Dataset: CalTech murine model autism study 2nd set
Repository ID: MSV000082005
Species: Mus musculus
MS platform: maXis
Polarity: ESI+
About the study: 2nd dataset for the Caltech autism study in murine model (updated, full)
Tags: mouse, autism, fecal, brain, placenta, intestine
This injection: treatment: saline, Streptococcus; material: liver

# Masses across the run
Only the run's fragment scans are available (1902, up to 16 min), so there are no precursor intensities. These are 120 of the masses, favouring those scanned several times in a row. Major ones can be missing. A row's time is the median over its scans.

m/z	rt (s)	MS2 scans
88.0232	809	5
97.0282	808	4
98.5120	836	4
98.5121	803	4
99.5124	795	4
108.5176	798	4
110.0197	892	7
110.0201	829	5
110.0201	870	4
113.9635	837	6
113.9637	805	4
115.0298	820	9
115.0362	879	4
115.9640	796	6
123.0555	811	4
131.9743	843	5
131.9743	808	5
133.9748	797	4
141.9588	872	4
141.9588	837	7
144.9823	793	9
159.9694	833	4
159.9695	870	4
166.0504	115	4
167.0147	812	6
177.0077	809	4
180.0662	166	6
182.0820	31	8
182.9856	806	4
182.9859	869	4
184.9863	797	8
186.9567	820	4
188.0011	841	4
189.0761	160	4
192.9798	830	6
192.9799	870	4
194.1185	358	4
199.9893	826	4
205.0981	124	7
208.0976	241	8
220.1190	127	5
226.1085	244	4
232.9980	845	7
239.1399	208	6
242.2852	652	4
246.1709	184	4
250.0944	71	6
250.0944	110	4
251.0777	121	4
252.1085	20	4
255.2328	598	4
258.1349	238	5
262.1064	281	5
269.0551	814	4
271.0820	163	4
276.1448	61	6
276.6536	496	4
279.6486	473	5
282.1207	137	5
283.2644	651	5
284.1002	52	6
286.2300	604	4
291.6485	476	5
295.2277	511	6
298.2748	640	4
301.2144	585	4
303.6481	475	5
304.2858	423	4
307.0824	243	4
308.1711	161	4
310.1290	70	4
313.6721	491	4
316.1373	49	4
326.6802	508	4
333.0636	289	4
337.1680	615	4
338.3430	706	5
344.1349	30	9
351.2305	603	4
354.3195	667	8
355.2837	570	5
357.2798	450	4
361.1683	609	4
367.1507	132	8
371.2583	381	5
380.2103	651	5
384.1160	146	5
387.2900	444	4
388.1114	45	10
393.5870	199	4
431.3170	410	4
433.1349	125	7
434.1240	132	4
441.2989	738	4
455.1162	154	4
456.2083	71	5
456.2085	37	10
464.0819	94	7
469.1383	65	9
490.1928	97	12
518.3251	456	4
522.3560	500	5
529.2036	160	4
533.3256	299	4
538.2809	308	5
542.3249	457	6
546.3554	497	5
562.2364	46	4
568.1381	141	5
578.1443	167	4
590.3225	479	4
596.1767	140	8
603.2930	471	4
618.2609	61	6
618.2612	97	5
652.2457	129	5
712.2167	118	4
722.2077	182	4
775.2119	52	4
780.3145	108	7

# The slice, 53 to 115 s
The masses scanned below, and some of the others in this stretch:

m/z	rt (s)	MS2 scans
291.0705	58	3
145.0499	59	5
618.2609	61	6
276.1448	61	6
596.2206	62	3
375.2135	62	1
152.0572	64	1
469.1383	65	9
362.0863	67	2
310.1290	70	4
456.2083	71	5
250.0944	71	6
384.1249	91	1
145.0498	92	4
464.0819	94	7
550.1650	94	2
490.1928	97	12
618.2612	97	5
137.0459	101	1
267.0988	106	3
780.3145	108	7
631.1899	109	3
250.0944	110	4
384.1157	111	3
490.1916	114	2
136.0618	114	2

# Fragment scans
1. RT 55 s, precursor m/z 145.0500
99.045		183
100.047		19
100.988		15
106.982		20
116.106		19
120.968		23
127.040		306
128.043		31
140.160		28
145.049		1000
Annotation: Composition C6H9O4+; not identified further. This scan alone may not settle the call.

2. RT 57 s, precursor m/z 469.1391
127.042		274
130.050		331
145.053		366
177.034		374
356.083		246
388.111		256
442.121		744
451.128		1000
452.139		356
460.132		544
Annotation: Mass differences fit H2O to 451.128. Small ions: 130.050 C5H8NO3+. No confident formula. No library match.

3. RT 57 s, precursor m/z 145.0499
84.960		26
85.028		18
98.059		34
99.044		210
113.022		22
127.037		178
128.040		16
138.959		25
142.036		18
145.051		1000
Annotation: Composition C6H9O4+; not identified further. This scan alone may not settle the call.

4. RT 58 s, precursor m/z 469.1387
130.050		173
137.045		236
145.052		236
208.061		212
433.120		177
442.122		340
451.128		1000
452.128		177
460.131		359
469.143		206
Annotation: Mass differences fit H2O to 451.128. Small ions: 130.050 C5H8NO3+. No confident formula. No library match.

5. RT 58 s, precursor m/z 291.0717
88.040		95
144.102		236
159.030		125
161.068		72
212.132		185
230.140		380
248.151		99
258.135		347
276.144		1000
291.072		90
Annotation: Ion formula probably C10H12N4NaO5+. Much of the strong signal is not assigned to this ion.

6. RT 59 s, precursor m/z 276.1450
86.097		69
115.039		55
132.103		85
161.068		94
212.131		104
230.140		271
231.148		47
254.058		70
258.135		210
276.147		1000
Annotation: Mass differences fit H2O to 258.135, CH2O2 to 230.140. Small ions: 132.103 C6H14NO2+, 115.039 C5H7O3+, 86.097 C5H12N+. Possible markers: 86.097 (leucine or isoleucine immonium). No confident formula. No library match.

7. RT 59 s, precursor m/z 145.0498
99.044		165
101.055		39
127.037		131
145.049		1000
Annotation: Composition C6H9O4+; not identified further.

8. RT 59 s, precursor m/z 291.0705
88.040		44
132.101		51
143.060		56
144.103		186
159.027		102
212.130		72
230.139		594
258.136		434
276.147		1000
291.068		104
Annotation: Ion formula probably C10H12N4NaO5+. Much of the strong signal is not assigned to this ion.

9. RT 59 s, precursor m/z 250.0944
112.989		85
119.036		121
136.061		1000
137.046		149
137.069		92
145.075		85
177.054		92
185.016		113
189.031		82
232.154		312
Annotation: Composition C10H12N5O3+; not identified further. This scan alone may not settle the call.

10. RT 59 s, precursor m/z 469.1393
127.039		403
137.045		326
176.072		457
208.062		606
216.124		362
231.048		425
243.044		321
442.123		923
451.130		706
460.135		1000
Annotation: Mass differences fit H2O to 451.130. Small ions: 127.039 C6H7O3+. No confident formula. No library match.

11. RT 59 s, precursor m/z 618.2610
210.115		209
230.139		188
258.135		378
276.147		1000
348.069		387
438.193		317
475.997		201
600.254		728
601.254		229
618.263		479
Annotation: Composition C24H44NO17+; not identified further. This scan alone may not settle the call.

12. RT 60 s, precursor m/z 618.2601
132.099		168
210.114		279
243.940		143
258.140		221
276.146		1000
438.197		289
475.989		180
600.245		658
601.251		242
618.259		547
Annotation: Ion formula probably C24H44NO17+. This scan alone may not settle the call.

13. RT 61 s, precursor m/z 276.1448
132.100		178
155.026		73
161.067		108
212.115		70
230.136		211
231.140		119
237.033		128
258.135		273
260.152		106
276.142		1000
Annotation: Mass differences fit H2O to 258.135. No confident formula. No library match.

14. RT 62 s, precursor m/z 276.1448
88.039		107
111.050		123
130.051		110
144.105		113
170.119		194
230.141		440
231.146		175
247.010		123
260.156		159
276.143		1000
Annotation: Composition C12H22NO6+; not identified further. This scan alone may not settle the call.

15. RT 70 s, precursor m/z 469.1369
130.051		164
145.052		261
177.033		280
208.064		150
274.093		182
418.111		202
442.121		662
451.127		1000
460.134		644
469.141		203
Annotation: Mass differences fit H2O to 451.127. No confident formula. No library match.

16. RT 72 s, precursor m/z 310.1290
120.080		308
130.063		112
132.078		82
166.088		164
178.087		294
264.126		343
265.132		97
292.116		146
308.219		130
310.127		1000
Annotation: Ion formula probably C15H20NO6+.

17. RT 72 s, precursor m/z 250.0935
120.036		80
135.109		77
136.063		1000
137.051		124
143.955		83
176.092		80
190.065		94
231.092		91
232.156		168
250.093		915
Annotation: Likely formula C10H11N5O3 ([M+H]+, ion C10H12N5O3+). This scan alone may not settle the call.
Fragment ions: 250.093 C10H12N5O3+ precursor; 136.063 C7H8N2O+•
Ranked candidates for C10H11N5O3 [M+H]+: Nc1ncnc2c1ncn2C1OC(CO)C=C1O (8%); Nc1ncnc2c1ncn2C1C=C(O)C(CO)O1 (in silico) (5%); Nc1ncnc2c1ncn2C1OC(CO)C2OC21 (3%); not listed (84%)

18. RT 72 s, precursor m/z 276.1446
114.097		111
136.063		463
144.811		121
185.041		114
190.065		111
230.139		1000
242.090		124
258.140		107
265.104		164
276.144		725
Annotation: Ion formula probably C12H22NO6+.

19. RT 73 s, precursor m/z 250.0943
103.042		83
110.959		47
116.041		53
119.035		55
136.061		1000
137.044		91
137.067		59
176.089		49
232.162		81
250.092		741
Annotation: No confident formula. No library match.

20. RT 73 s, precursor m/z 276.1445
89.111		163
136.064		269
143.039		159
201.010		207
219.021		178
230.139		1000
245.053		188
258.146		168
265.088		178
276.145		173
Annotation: Ion formula probably C12H22NO6+. This scan alone may not settle the call. Much of the strong signal is not assigned to this ion.

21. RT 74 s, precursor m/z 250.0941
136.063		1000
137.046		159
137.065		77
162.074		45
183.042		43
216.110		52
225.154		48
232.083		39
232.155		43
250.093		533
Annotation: Composition C10H12N5O3+; not identified further.
Fragment ions: 250.093 C10H12N5O3+ precursor; 137.046 C5H5N4O+; 136.063 C5H6N5+

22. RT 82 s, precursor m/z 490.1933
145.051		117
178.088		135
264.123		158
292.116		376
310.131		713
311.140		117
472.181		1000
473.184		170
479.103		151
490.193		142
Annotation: Ion formula probably C21H32NO12+.
Fragment ions: 490.193 C21H32NO12+ precursor; 472.181 C21H30NO11+ (loss of H2O); 310.131 C15H20NO6+; 264.123 C14H18NO4+

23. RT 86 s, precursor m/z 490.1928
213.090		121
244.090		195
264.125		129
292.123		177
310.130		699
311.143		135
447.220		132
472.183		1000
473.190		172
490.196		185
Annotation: Ion formula probably C21H32NO12+. This scan alone may not settle the call.
Fragment ions: 490.196 C21H32NO12+ precursor; 472.183 C21H30NO11+ (loss of H2O); 310.130 C15H20NO6+; 244.090 C18H12O+•

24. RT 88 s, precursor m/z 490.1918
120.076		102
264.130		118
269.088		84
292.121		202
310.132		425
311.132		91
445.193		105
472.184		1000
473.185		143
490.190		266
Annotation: Ion formula probably C21H32NO12+. This scan alone may not settle the call.
Fragment ions: 490.190 C21H32NO12+ precursor; 472.184 C21H30NO11+ (loss of H2O); 445.193 C20H31NO10+•; 269.088 C9H17O9+

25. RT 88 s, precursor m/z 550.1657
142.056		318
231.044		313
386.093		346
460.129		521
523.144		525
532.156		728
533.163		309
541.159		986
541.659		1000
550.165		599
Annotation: Mass differences fit H2O to 532.156. No confident formula. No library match.

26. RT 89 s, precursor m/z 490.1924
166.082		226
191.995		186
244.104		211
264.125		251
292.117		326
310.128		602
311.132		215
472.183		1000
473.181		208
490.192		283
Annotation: Ion formula probably C21H32NO12+.
Fragment ions: 490.192 C21H32NO12+ precursor; 472.183 C21H30NO11+ (loss of H2O); 310.128 C15H20NO6+; 264.125 C14H18NO4+; 244.104 C7H18NO8+

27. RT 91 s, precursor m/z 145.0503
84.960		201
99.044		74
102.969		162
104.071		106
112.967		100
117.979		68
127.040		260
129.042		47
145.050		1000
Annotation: Composition C6H9O4+; not identified further.

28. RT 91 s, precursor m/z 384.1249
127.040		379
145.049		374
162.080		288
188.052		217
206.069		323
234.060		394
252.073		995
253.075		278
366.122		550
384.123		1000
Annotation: Small ions: 127.040 C6H7O3+. No confident formula. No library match.

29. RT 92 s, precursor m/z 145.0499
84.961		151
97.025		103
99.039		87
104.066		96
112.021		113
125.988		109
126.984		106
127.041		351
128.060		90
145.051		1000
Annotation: Ion formula probably C6H9O4+.

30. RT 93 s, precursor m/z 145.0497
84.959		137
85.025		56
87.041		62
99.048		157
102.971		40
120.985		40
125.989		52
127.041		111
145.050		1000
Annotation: Ion formula probably C6H9O4+.

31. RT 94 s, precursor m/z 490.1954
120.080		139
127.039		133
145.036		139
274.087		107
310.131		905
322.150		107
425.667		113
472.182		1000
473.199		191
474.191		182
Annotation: Ion formula probably C21H32NO12+. This scan alone may not settle the call.

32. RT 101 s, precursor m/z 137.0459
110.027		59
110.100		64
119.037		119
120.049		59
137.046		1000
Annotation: Ion formula probably C5H5N4O+.

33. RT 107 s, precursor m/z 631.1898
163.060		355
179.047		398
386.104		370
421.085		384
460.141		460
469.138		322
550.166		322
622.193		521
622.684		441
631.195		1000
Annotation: Mass differences fit C6H10O5 to 469.138. No confident formula. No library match.

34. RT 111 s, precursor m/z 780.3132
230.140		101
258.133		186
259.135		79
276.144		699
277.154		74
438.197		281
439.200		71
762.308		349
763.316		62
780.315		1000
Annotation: Likely formula C30H53NO22 ([M+H]+, ion C30H54NO22+).
Fragment ions: 780.315 C30H54NO22+ precursor; 762.308 C30H52NO21+ (loss of H2O); 438.197 C18H32NO11+; 276.144 C12H22NO6+; 258.133 C12H20NO5+; 230.140 C11H20NO4+

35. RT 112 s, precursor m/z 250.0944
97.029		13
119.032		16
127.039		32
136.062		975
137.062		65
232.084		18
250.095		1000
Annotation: Composition C10H12N5O3+; not identified further.
Fragment ions: 250.095 C10H12N5O3+ precursor; 136.062 C5H6N5+

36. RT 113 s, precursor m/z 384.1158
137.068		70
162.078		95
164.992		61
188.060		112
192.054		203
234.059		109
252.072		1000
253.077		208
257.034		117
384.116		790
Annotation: [M+H]+ of C14H17N5O8; best candidate, uncertain: S-N6-succinyladenosine, O=C(O)CC(Nc1ncnc2c1ncn2C1OC(CO)C(O)C1O)C(=O)O.
Fragment ions: 384.116 C14H18N5O8+ precursor; 192.054 C9H8N2O3+•; 162.078 C7H8N5+
Ranked candidates for C14H17N5O8 [M+H]+: S-N6-succinyladenosine, O=C(O)CC(Nc1ncnc2c1ncn2C1OC(CO)C(O)C1O)C(=O)O (51%); not listed (49%)

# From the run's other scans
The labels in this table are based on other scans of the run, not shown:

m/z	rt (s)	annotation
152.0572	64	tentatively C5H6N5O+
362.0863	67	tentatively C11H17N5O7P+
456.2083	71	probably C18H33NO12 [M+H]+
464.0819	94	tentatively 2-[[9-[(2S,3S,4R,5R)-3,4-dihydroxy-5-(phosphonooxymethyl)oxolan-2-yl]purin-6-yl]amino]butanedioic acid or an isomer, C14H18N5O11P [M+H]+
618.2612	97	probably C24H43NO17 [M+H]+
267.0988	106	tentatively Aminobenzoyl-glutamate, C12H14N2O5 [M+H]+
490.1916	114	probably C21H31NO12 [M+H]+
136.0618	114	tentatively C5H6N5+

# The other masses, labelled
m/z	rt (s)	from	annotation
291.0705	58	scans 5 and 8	tentatively C10H12N4NaO5+ (the spectrum may be mixed)
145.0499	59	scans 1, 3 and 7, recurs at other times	probably C6H9O4+ (perhaps background, or a peak's tail)
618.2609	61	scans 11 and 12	probably C24H44NO17+
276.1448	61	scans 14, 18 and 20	probably C12H22NO6+
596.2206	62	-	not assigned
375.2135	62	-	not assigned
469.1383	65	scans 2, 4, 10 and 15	not assigned
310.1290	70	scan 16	tentatively C15H20NO6+
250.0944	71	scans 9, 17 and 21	probably C10H11N5O3 [M+H]+
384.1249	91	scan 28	not assigned
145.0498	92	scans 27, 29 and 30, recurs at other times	probably C6H9O4+ (perhaps background, or a peak's tail)
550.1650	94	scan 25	not assigned
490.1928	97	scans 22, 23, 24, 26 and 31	tentatively C21H32NO12+
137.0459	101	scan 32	tentatively C5H5N4O+
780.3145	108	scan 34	probably C30H53NO22 [M+H]+
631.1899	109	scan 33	not assigned
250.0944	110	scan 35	C10H12N5O3+
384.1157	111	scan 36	tentatively S-N6-succinyladenosine, C14H17N5O8 [M+H]+